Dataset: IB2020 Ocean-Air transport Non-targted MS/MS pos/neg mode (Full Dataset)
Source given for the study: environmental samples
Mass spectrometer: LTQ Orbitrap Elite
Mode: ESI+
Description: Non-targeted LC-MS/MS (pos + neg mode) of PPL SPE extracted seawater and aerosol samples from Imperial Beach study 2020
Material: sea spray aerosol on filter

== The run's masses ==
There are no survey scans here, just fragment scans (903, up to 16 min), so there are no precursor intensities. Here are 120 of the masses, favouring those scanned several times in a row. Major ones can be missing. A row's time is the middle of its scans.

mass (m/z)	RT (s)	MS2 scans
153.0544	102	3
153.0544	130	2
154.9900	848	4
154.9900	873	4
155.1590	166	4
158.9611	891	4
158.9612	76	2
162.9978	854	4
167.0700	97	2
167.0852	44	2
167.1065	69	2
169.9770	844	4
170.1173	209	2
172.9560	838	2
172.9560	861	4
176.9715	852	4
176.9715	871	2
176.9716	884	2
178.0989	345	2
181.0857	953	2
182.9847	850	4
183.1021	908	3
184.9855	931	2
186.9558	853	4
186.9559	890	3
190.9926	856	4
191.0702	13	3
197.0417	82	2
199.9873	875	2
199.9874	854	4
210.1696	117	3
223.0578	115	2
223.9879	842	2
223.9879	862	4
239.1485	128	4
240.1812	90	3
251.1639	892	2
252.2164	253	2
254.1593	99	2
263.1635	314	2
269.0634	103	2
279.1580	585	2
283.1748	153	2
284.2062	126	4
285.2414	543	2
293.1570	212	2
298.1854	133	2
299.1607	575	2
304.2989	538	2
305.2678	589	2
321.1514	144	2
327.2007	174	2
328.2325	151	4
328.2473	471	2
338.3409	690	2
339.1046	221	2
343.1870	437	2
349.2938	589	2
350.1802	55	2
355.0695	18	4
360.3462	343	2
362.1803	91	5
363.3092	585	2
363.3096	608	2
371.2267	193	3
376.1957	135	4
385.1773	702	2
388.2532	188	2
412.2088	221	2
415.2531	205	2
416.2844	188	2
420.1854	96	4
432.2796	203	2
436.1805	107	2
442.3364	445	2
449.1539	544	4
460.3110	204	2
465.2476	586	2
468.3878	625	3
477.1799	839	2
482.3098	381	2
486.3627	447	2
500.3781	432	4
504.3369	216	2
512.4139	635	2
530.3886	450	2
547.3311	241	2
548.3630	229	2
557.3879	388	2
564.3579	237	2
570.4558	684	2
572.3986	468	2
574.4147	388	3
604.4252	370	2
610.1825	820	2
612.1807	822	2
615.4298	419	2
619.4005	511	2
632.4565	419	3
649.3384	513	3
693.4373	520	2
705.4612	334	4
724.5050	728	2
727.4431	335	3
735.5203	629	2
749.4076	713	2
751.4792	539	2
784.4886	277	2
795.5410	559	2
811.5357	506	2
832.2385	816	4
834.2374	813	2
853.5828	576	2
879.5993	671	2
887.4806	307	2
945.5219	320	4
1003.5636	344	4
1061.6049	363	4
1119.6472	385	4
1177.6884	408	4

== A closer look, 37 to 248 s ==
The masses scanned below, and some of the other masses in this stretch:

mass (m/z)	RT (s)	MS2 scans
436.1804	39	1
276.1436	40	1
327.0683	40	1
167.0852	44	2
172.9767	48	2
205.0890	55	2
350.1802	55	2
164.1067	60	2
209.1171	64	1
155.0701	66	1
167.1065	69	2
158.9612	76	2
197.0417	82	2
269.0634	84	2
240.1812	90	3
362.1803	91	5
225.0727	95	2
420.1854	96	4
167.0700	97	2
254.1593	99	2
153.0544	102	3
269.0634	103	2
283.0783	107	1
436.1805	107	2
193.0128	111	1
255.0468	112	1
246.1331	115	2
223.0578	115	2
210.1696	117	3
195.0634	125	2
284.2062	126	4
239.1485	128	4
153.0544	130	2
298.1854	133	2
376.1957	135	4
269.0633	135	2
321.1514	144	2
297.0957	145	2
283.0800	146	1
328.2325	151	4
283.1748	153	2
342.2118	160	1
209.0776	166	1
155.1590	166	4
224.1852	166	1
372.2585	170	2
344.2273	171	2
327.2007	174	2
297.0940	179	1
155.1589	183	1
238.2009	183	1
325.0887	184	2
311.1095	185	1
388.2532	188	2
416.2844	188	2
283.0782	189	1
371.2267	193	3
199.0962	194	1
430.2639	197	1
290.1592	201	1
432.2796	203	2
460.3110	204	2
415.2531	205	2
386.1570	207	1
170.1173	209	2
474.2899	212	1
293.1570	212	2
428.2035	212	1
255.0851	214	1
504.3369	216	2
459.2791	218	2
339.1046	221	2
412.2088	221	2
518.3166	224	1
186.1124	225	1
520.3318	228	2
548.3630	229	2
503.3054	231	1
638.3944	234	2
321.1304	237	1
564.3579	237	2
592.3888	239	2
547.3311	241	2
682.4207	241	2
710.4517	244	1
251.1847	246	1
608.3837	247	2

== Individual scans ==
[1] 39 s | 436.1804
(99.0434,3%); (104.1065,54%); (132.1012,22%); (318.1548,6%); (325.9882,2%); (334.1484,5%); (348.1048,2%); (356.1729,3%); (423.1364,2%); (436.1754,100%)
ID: Fragments with one fitting formula: 132.1012 C6H14NO2+, 104.1065 C5H14NO+, 99.0434 C5H7O2+. Often a marker: 104.1065 (choline); isomers are possible.

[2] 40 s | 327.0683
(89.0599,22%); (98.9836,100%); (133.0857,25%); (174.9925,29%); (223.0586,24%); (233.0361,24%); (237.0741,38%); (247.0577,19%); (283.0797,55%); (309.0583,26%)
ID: Precursor loses H2O to 309.0583. Fragments with one fitting formula: 133.0857 C6H13O3+, 89.0599 C4H9O2+. Often a marker: 133.0857 (polyethylene glycol unit), 89.0599 (polyethylene glycol unit); isomers are possible.

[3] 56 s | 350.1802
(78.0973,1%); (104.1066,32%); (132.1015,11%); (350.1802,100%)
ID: Best ion formula, uncertain: C15H28NO8+. This ion alone may not settle the call.
Peaks:
  350.1802: precursor
  132.1015: C6H14NO2+
  104.1066: C5H14NO+

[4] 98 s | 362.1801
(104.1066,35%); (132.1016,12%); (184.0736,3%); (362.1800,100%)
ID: Fragments with one fitting formula: 132.1016 C6H14NO2+, 104.1066 C5H14NO+. Often a marker: 104.1066 (choline); isomers are possible.

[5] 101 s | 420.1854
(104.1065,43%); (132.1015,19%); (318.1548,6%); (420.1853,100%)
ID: Fragments with one fitting formula: 132.1015 C6H14NO2+, 104.1065 C5H14NO+. Often a marker: 104.1065 (choline); isomers are possible.

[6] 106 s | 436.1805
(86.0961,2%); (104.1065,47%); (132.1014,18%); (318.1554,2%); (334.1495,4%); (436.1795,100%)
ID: Fragments with one fitting formula: 132.1014 C6H14NO2+, 104.1065 C5H14NO+. Often a marker: 104.1065 (choline); isomers are possible. Tentative formulas, best first: C18H30NO11+, score 0.87.

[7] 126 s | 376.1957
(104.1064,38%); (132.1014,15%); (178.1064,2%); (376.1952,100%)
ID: Tentative formulas, best first: C17H30NO8+, score 0.93. If C17H30NO8+: assigned product ions: 178.1064 C7H16NO4+, 132.1014 C6H14NO2+, 104.1064 C5H14NO+.

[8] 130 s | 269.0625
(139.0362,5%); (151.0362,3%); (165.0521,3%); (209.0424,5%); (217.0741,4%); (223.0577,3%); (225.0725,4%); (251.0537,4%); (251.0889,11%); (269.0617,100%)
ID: C10H14NaO7+; most likely C10H14O7 as [M+Na]+. No structure assigned.

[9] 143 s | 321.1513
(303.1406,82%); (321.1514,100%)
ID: Best ion formula, uncertain: C17H22NO5+. What was isolated is the M+1 isotope of that ion.

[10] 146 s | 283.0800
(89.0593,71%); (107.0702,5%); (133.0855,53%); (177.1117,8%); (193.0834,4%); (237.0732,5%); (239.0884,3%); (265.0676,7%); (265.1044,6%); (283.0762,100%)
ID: Fragments with one fitting formula: 133.0855 C6H13O3+, 107.0702 C4H11O3+, 89.0593 C4H9O2+. Often a marker: 133.0855 (polyethylene glycol unit), 89.0593 (polyethylene glycol unit); isomers are possible.

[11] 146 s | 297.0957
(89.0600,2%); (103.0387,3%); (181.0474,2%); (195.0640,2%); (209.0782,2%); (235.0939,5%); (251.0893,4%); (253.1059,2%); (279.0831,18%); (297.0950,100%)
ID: Precursor loses CO2 to 253.1059, CH2O2 to 251.0893. Fragments with one fitting formula: 103.0387 C4H7O3+, 89.0600 C4H9O2+. Tentative formulas, best first: C8H18N4O6P+, score 0.28.

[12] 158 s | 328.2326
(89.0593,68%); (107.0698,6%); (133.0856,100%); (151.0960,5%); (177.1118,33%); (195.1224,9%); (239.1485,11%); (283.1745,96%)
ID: [M+NH4]+ of C14H30O7; best candidate, uncertain: CCOCCOCCOCCOCCOCCOCCO.
Candidates for C14H30O7 [M+NH4]+, with the chance of each:
  CCOCCOCCOCCOCCOCCOCCO: 63%
  something else: 37%
Peaks:
  283.1745: C12H27O7+ loss of C2H7N
  239.1485: C10H23O6+ loss of C4H11NO
  195.1224: C8H19O5+ loss of C6H15NO2
  177.1118: C8H17O4+
  151.0960: C6H15O4+ loss of C8H19NO3
  133.0856: C6H13O3+
  107.0698: C4H11O3+
  89.0593: C4H9O2+

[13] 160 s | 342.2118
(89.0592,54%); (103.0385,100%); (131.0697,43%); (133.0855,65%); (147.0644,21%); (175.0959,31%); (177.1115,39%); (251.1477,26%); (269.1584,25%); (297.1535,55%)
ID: Tentatively CCOC(=O)COCCOCCOCCOCCOCCO or a related isomer (C14H28O8, [M+NH4]+).
Candidates for C14H28O8 [M+NH4]+, with the chance of each:
  CCOC(=O)COCCOCCOCCOCCOCCO: 42%
  something else: 58%
Peaks:
  297.1535: C12H25O8+ loss of C2H7N
  269.1584: C11H25O7+ loss of C3H7NO
  251.1477: C11H23O6+ loss of C3H9NO2
  177.1115: C8H17O4+ loss of C6H15NO4
  175.0959: C8H15O4+
  147.0644: C6H11O4+
  133.0855: C6H13O3+
  131.0697: C6H11O3+
  103.0385: C4H7O3+
  89.0592: C4H9O2+

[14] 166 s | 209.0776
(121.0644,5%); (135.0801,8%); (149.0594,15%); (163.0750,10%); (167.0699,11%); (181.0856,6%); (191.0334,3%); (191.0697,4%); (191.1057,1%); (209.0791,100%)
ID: C11H13O4+; most likely C11H12O4 as [M+H]+. No structure assigned.
Peaks:
  209.0791: precursor
  191.0697: C11H11O3+ loss of H2O
  181.0856: C10H13O3+ loss of CO
  167.0699: C9H11O3+ loss of C2H2O
  163.0750: C10H11O2+ loss of CH2O2
  149.0594: C9H9O2+ loss of C2H4O2
  135.0801: C9H11O+ loss of C2H2O3
  121.0644: C8H9O+ loss of C3H4O3

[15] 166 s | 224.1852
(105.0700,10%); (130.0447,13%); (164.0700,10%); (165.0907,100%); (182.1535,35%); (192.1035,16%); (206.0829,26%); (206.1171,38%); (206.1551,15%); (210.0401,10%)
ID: No confident match or formula.

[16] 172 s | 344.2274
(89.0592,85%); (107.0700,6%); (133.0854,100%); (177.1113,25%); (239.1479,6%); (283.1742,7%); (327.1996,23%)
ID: [M+NH4]+ of C14H30O8: heptaethylene glycol, OCCOCCOCCOCCOCCOCCOCCO. Likely class: Organooxygen compounds.
Candidates for C14H30O8 [M+NH4]+, with the chance of each:
  heptaethylene glycol, OCCOCCOCCOCCOCCOCCOCCO: 95%
  something else: 5%
Peaks:
  327.1996: C14H31O8+ loss of NH3
  283.1742: C12H27O7+ (piece *OCCOCCOCCOCCOCCOCCO)
  239.1479: C10H23O6+ (piece *OCCOCCOCCOCCOCCO)
  177.1113: C8H17O4+ (piece *CCOCCOCCOCCO)
  133.0854: C6H13O3+ (piece *CCOCCOCCO)
  107.0700: C4H11O3+ (piece *OCCOCCO)
  89.0592: C4H9O2+ (piece *CCOCCO)

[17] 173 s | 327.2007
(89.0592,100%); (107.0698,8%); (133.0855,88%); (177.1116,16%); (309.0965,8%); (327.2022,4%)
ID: Appears at about the same time as scan 16, and together they fit one molecule, C14H30O8, as [M+NH4]+ there and [M+H]+ here. [M+H]+ of C14H30O8; probably heptaethylene glycol, OCCOCCOCCOCCOCCOCCOCCO or a near isomer.
Candidates for C14H30O8 [M+H]+, with the chance of each:
  heptaethylene glycol, OCCOCCOCCOCCOCCOCCOCCO: 42%
  something else: 58%
Peaks:
  327.2022: precursor
  177.1116: C8H17O4+ loss of C6H14O4
  133.0855: C6H13O3+ loss of C8H18O5
  107.0698: C4H11O3+
  89.0592: C4H9O2+

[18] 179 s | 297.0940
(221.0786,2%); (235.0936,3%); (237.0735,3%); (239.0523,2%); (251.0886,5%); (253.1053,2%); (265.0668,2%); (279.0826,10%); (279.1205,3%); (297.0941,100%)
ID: C12H18NaO7+; most likely C12H18O7 as [M+Na]+. No structure assigned.
Peaks:
  297.0941: precursor
  279.0826: C12H16NaO6+ loss of H2O
  265.0668: C11H14NaO6+ loss of CH4O
  251.0886: C11H16NaO5+ loss of CH2O2
  239.0523: C9H12NaO6+ loss of C3H6O
  235.0936: C11H16NaO4+ loss of CH2O3

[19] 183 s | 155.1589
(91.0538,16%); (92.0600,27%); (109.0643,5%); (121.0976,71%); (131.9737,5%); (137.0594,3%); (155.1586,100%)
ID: Not annotated.

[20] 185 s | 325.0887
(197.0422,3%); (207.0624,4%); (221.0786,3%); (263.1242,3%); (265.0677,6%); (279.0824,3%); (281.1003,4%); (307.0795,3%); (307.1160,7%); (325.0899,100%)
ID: Best ion formula, uncertain: C13H18NaO8+.

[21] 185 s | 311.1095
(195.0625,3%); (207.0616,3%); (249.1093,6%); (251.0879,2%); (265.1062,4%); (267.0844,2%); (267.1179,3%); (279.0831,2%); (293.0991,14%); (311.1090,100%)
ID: Precursor loses H2O to 293.0991, CH4O to 279.0831, C2H4O2 to 251.0879. Tentative formulas, best first: C13H20NaO7+, score 0.70. The first would be C13H20O7 as [M+Na]+. If C13H20NaO7+: fragments: 293.0991 C13H18NaO6+, 279.0831 C12H16NaO6+, 251.0879 C11H16NaO5+, 249.1093 C12H18NaO4+, 207.0616 C9H12NaO4+, 195.0625 C8H12NaO4+.

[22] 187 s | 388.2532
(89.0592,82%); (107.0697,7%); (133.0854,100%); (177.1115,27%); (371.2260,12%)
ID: [M+NH4]+ of C16H34O9, probably Octaethylene glycol, OCCOCCOCCOCCOCCOCCOCCOCCO. Likely class: Organooxygen compounds.
Candidates for C16H34O9 [M+NH4]+, with the chance of each:
  Octaethylene glycol, OCCOCCOCCOCCOCCOCCOCCOCCO: 89%
  something else: 11%
Peaks:
  371.2260: C16H35O9+ loss of NH3
  177.1115: C8H17O4+ (piece *CCOCCOCCOCCO)
  133.0854: C6H13O3+ (piece *CCOCCOCCO)
  107.0697: C4H11O3+ (piece *OCCOCCO)
  89.0592: C4H9O2+ (piece *CCOCCO)

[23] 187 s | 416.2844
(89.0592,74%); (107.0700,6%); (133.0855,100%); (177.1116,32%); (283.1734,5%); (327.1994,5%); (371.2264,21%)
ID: C18H42NO9+; most likely C18H38O9 as [M+NH4]+. No structure assigned. Likely class: Organooxygen compounds.
Candidates for C18H38O9 [M+NH4]+, with the chance of each:
  3,6,9,12,15,18,21,24-octaoxahexacosan-1-ol, CCOCCOCCOCCOCCOCCOCCOCCOCCO: 41%
  something else: 59%
Peaks:
  371.2264: C16H35O9+ loss of C2H7N
  327.1994: C14H31O8+ loss of C4H11NO
  283.1734: C12H27O7+ loss of C6H15NO2
  177.1116: C8H17O4+
  133.0855: C6H13O3+
  107.0700: C4H11O3+
  89.0592: C4H9O2+

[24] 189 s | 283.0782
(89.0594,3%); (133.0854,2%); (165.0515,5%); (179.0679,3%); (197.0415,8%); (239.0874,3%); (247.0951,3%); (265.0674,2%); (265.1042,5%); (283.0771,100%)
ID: C11H16NaO7+; most likely C11H16O7 as [M+Na]+. No structure assigned.
Peaks:
  283.0771: precursor
  265.0674: C11H14NaO6+ loss of H2O
  239.0874: C10H16NaO5+ loss of CO2
  197.0415: C7H10NaO5+ loss of C4H6O2
  179.0679: C8H12NaO3+ loss of C3H4O4
  165.0515: C7H10NaO3+ loss of C4H6O4
  133.0854: C6H13O3+ loss of C5H3NaO4
  89.0594: C4H9O2+ loss of C7H7NaO5

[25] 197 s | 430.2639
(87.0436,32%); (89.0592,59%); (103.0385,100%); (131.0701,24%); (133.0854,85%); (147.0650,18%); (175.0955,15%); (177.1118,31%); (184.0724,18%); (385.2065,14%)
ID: [M+NH4]+ of C18H36O10; best candidate, uncertain: CCOC(=O)COCCOCCOCCOCCOCCOCCOCCO. Likely class: Carboxylic acids and derivatives.
Candidates for C18H36O10 [M+NH4]+, with the chance of each:
  CCOC(=O)COCCOCCOCCOCCOCCOCCOCCO: 67%
  COC(=O)CCOCCOCCOCCOCCOCCOCCOCCO: 5%
  something else: 28%
Peaks:
  385.2065: C16H33O10+ loss of C2H7N
  177.1118: C8H17O4+
  175.0955: C8H15O4+
  147.0650: C6H11O4+
  133.0854: C6H13O3+
  131.0701: C6H11O3+
  103.0385: C4H7O3+
  89.0592: C4H9O2+
  87.0436: C4H7O2+

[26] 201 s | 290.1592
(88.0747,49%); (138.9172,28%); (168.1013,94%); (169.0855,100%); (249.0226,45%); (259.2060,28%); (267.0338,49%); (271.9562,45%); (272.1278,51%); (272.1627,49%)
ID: Composition C13H24NO6+; not identified further. This scan alone may not settle the call.

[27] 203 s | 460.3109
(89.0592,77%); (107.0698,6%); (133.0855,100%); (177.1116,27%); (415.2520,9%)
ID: [M+NH4]+ of C20H42O10; best candidate, uncertain: PEG-10EO, CCOCCOCCOCCOCCOCCOCCOCCOCCOCCO. Likely class: Organooxygen compounds.
Candidates for C20H42O10 [M+NH4]+, with the chance of each:
  PEG-10EO, CCOCCOCCOCCOCCOCCOCCOCCOCCOCCO: 54%
  something else: 46%
Peaks:
  415.2520: C18H39O10+ loss of C2H7N
  177.1116: C8H17O4+
  133.0855: C6H13O3+
  107.0698: C4H11O3+
  89.0592: C4H9O2+

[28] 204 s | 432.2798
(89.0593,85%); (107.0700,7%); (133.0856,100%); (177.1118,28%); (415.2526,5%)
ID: [M+NH4]+ of C18H38O10, probably Nonaethylene glycol, OCCOCCOCCOCCOCCOCCOCCOCCOCCO. Likely class: Organooxygen compounds.
Candidates for C18H38O10 [M+NH4]+, with the chance of each:
  Nonaethylene glycol, OCCOCCOCCOCCOCCOCCOCCOCCOCCO: 88%
  something else: 12%
Peaks:
  415.2526: C18H39O10+ loss of NH3
  177.1118: C8H17O4+ (piece *CCOCCOCCOCCO)
  133.0856: C6H13O3+ (piece *CCOCCOCCO)
  107.0700: C4H11O3+ (piece *OCCOCCO)
  89.0593: C4H9O2+ (piece *CCOCCO)

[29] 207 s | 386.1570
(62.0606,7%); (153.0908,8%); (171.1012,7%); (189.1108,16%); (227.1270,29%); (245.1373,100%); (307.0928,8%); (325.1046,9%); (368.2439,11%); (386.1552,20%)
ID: Best ion formula, uncertain: C14H29NO9P+.
Peaks:
  386.1552: precursor
  325.1046: C12H22O8P+ loss of C2H7NO
  307.0928: C12H20O7P+
  245.1373: C12H21O5+ loss of C2H8NO4P
  227.1270: C12H19O4+
  189.1108: C9H17O4+ loss of C5H12NO5P
  171.1012: C9H15O3+
  153.0908: C9H13O2+
  62.0606: C2H8NO+

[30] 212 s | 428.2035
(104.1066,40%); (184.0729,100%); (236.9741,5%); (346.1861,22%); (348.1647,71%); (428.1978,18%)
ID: Probably LPC 9:1;O2, C17H34NO9P, as [M+H]+. This scan alone may not settle the call.
Peaks:
  428.1978: precursor
  184.0729: C5H15NO4P+
  104.1066: C5H14NO+

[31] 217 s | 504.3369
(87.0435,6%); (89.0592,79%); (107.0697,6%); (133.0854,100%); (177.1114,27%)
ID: [M+NH4]+ of C22H46O11; best candidate, uncertain: CCOCCOCCOCCOCCOCCOCCOCCOCCOCCOCCO.
Candidates for C22H46O11 [M+NH4]+, with the chance of each:
  CCOCCOCCOCCOCCOCCOCCOCCOCCOCCOCCO: 64%
  OCCOCCOCCOCCOCCCCOCCOCCOCCOCCOCCO: 3%
  something else: 33%
Peaks:
  177.1114: C8H17O4+
  133.0854: C6H13O3+
  107.0697: C4H11O3+
  89.0592: C4H9O2+
  87.0435: C4H7O2+

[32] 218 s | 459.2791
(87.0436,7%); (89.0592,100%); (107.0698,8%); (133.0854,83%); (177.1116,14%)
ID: [M+H]+ of C20H42O11, probably decaethylene glycol, OCCOCCOCCOCCOCCOCCOCCOCCOCCOCCO. Likely class: Organooxygen compounds.
Candidates for C20H42O11 [M+H]+, with the chance of each:
  decaethylene glycol, OCCOCCOCCOCCOCCOCCOCCOCCOCCOCCO: 72%
  something else: 28%
Peaks:
  177.1116: C8H17O4+ (piece *CCOCCOCCOCCO)
  133.0854: C6H13O3+ (piece *CCOCCOCCO)
  107.0698: C4H11O3+ (piece *OCCOCCO)
  89.0592: C4H9O2+ (piece *CCOCCO)
  87.0436: C4H7O2+

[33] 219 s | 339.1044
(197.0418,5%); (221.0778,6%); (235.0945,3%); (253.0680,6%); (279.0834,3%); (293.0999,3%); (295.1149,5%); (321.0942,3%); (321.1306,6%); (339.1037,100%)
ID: C14H20NaO8+; most likely C14H20O8 as [M+Na]+. No structure assigned.
Peaks:
  339.1037: precursor
  321.0942: C14H18NaO7+ loss of H2O
  295.1149: C13H20NaO6+ loss of CO2
  279.0834: C12H16NaO6+ loss of C2H4O2
  253.0680: C10H14NaO6+ loss of C4H6O2
  235.0945: C13H15O4+
  221.0778: C10H14NaO4+ loss of C4H6O4
  197.0418: C7H10NaO5+ loss of C7H10O3

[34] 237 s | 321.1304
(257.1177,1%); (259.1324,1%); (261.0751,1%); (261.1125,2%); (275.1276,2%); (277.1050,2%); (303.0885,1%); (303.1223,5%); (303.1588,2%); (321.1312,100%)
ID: Best ion formula, uncertain: C15H22NaO6+. This scan alone may not settle the call.

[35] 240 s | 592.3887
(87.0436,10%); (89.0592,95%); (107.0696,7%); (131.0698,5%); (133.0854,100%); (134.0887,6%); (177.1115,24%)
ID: C26H58NO13+; most likely C26H54O13 as [M+NH4]+. No structure assigned.
Candidates for C26H54O13 [M+NH4]+, with the chance of each:
  CCOCCOCCOCCOCCOCCOCCOCCOCCOCCOCCOCCOCCO: 43%
  OCCOCCOCCOCCOCCOCCCCOCCOCCOCCOCCOCCOCCO: 5%
  something else: 52%
Peaks:
  177.1115: C8H17O4+
  133.0854: C6H13O3+
  131.0698: C6H11O3+
  107.0696: C4H11O3+
  89.0592: C4H9O2+
  87.0436: C4H7O2+

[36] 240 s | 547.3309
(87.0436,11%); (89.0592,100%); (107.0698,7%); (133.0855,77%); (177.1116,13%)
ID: [M+H]+ of C24H50O13, probably dodecaethylene glycol, OCCOCCOCCOCCOCCOCCOCCOCCOCCOCCOCCOCCO. Likely class: Organooxygen compounds.
Candidates for C24H50O13 [M+H]+, with the chance of each:
  dodecaethylene glycol, OCCOCCOCCOCCOCCOCCOCCOCCOCCOCCOCCOCCO: 84%
  something else: 16%
Peaks:
  177.1116: C8H17O4+ (piece *CCOCCOCCOCCO)
  133.0855: C6H13O3+ (piece *CCOCCOCCO)
  107.0698: C4H11O3+ (piece *OCCOCCO)
  89.0592: C4H9O2+ (piece *CCOCCO)
  87.0436: C4H7O2+

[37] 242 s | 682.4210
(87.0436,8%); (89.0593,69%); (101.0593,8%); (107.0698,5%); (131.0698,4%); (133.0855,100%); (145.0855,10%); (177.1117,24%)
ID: C29H64NO16+; most likely C29H60O16 as [M+NH4]+. No structure assigned.
Candidates for C29H60O16 [M+NH4]+, with the chance of each:
  OCCOCCOCCOCCOCCOCCOCCOCC(O)COCCOCCOCCOCCOCCOCCO (in silico): 9%
  COC(O)COCCOCCOCCOCCOCCOCCOCCOCCOCCOCCOCCOCCOCCO: 5%
  OCCOCCOCCOCCOCCOCCOCC(O)CC(O)COCCOCCOCCOCCOCCOCCO (in silico): 3%
  something else: 83%
Peaks:
  177.1117: C8H17O4+
  145.0855: C7H13O3+
  133.0855: C6H13O3+
  131.0698: C6H11O3+
  107.0698: C4H11O3+
  101.0593: C5H9O2+
  89.0593: C4H9O2+
  87.0436: C4H7O2+

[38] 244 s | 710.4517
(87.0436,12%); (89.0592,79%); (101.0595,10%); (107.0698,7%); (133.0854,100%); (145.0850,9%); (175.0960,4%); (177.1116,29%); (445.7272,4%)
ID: C31H68NO16+; most likely C31H64O16 as [M+NH4]+. No structure assigned. Likely class: Organooxygen compounds.
Candidates for C31H64O16 [M+NH4]+, with the chance of each:
  COCCOCCOCCOCCOCCOCCOCCOCCOCCOCCOCCOCCOCCOCCOCCO: 15%
  OCCOCCOCCOCCOCCOCCOCCCOCCOCCOCCOCCOCCOCCOCCOCCO (in silico): 3%
  CC(COCCOCCOCCOCCOCCOCCOCCO)OCCOCCOCCOCCOCCOCCOCCO (in silico): 3%
  OCCOCCOCCOCCOCCOCCOCCOCCCOCCOCCOCCOCCOCCOCCOCCO (in silico): 3%
  something else: 76%
Peaks:
  177.1116: C8H17O4+
  175.0960: C8H15O4+
  145.0850: C7H13O3+
  133.0854: C6H13O3+
  107.0698: C4H11O3+
  101.0595: C5H9O2+
  89.0592: C4H9O2+
  87.0436: C4H7O2+

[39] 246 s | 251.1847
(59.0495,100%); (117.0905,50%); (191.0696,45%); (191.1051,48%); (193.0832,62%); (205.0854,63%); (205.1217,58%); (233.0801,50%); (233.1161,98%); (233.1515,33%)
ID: C12H27O5+; most likely C12H26O5 as [M+H]+. No structure assigned.

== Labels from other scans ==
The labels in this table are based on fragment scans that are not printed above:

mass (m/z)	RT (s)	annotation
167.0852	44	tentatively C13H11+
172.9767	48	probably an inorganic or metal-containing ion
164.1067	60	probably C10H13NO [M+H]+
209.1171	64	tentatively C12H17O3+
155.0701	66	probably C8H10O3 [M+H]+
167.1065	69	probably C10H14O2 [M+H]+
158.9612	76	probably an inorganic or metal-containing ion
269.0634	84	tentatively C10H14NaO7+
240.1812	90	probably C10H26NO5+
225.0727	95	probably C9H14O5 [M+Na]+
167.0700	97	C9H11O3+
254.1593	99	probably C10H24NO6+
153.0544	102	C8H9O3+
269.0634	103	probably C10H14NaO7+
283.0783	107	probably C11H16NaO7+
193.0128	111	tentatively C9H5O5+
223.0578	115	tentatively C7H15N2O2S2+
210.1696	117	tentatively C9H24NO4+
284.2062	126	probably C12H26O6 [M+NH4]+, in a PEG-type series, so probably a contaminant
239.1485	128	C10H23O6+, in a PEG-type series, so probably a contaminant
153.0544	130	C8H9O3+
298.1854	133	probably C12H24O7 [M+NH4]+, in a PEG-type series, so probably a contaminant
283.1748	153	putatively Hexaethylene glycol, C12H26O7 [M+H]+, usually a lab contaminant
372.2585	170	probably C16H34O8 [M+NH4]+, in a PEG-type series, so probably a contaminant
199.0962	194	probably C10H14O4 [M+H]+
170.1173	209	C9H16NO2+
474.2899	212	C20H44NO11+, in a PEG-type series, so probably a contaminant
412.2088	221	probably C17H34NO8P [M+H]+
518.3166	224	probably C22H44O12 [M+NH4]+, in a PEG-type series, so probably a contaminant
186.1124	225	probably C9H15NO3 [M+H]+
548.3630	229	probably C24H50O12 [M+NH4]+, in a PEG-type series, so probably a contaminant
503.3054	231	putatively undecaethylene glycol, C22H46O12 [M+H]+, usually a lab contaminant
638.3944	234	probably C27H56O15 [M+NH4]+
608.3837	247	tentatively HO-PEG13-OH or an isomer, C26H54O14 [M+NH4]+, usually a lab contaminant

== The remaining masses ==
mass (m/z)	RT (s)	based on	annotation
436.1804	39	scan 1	not assigned
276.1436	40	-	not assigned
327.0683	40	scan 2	not assigned
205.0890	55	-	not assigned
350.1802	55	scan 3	tentatively C15H28NO8+
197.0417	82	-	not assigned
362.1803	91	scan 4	not assigned
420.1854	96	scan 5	not assigned
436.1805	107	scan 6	not assigned
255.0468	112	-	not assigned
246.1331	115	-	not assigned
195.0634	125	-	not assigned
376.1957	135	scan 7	not assigned
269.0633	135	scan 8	probably C10H14O7 [M+Na]+
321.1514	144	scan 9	perhaps an isotope peak of C17H22NO5+
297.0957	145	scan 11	not assigned
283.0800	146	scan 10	not assigned
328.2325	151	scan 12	tentatively CCOCCOCCOCCOCCOCCOCCO, C14H30O7 [M+NH4]+, usually a lab contaminant
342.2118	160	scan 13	tentatively CCOC(=O)COCCOCCOCCOCCOCCO or an isomer, C14H28O8 [M+NH4]+, usually a lab contaminant
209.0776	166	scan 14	probably C11H12O4 [M+H]+
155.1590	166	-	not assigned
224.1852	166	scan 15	not assigned
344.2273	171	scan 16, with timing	probably [M+NH4]+ of the molecule that gives 327.2007 (likely heptaethylene glycol or an isomer), usually a lab contaminant
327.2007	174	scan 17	likely heptaethylene glycol or an isomer, C14H30O8 [M+H]+, usually a lab contaminant
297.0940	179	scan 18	probably C12H18O7 [M+Na]+
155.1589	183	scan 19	not assigned
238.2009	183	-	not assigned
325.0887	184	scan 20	tentatively C13H18NaO8+
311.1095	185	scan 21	not assigned
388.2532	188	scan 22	likely Octaethylene glycol, C16H34O9 [M+NH4]+, usually a lab contaminant
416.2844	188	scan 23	probably C18H38O9 [M+NH4]+, in a PEG-type series, so probably a contaminant
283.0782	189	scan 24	probably C11H16O7 [M+Na]+
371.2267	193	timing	probably [M+H]+ of the molecule that gives 388.2532 (likely Octaethylene glycol), usually a lab contaminant
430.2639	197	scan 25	tentatively CCOC(=O)COCCOCCOCCOCCOCCOCCOCCO, C18H36O10 [M+NH4]+, usually a lab contaminant
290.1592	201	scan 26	probably C13H24NO6+
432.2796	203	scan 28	likely Nonaethylene glycol, C18H38O10 [M+NH4]+, usually a lab contaminant
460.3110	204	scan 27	tentatively PEG-10EO, C20H42O10 [M+NH4]+, usually a lab contaminant
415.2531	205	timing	probably [M+H]+ of the molecule that gives 432.2796 (likely Nonaethylene glycol), usually a lab contaminant
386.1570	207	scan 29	tentatively C14H29NO9P+
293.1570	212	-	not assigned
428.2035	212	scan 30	likely LPC 9:1;O2, C17H34NO9P [M+H]+
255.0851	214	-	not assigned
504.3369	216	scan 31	tentatively CCOCCOCCOCCOCCOCCOCCOCCOCCOCCOCCO, C22H46O11 [M+NH4]+, usually a lab contaminant
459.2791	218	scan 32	likely decaethylene glycol, C20H42O11 [M+H]+, usually a lab contaminant
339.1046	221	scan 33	probably C14H20O8 [M+Na]+
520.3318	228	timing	probably [M+NH4]+ of the molecule that gives 503.3054 (putatively undecaethylene glycol), usually a lab contaminant
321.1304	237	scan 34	tentatively C15H22NaO6+
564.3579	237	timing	probably [M+NH4]+ of the molecule that gives 547.3311 (likely dodecaethylene glycol), usually a lab contaminant
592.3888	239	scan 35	probably C26H54O13 [M+NH4]+, in a PEG-type series, so probably a contaminant
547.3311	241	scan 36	likely dodecaethylene glycol, C24H50O13 [M+H]+, usually a lab contaminant
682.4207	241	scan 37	probably C29H60O16 [M+NH4]+
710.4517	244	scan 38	probably C31H64O16 [M+NH4]+
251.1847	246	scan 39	probably C12H26O5 [M+H]+

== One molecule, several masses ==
- At 174 s, 2 masses probably come from one molecule, likely heptaethylene glycol or an isomer (C14H30O8), usually a lab contaminant: 327.2007 [M+H]+ and 344.2273 [M+NH4]+.
- At 188 s, 2 masses probably come from one molecule, likely Octaethylene glycol (C16H34O9), usually a lab contaminant: 388.2532 [M+NH4]+ and 371.2267 [M+H]+.
- At 203 s, 2 masses probably come from one molecule, likely Nonaethylene glycol (C18H38O10), usually a lab contaminant: 432.2796 [M+NH4]+ and 415.2531 [M+H]+.
- At 231 s, 2 masses probably come from one molecule, putatively undecaethylene glycol (C22H46O12), usually a lab contaminant: 503.3054 [M+H]+ and 520.3318 [M+NH4]+.
- At 241 s, 2 masses probably come from one molecule, likely dodecaethylene glycol (C24H50O13), usually a lab contaminant: 547.3311 [M+H]+ and 564.3579 [M+NH4]+.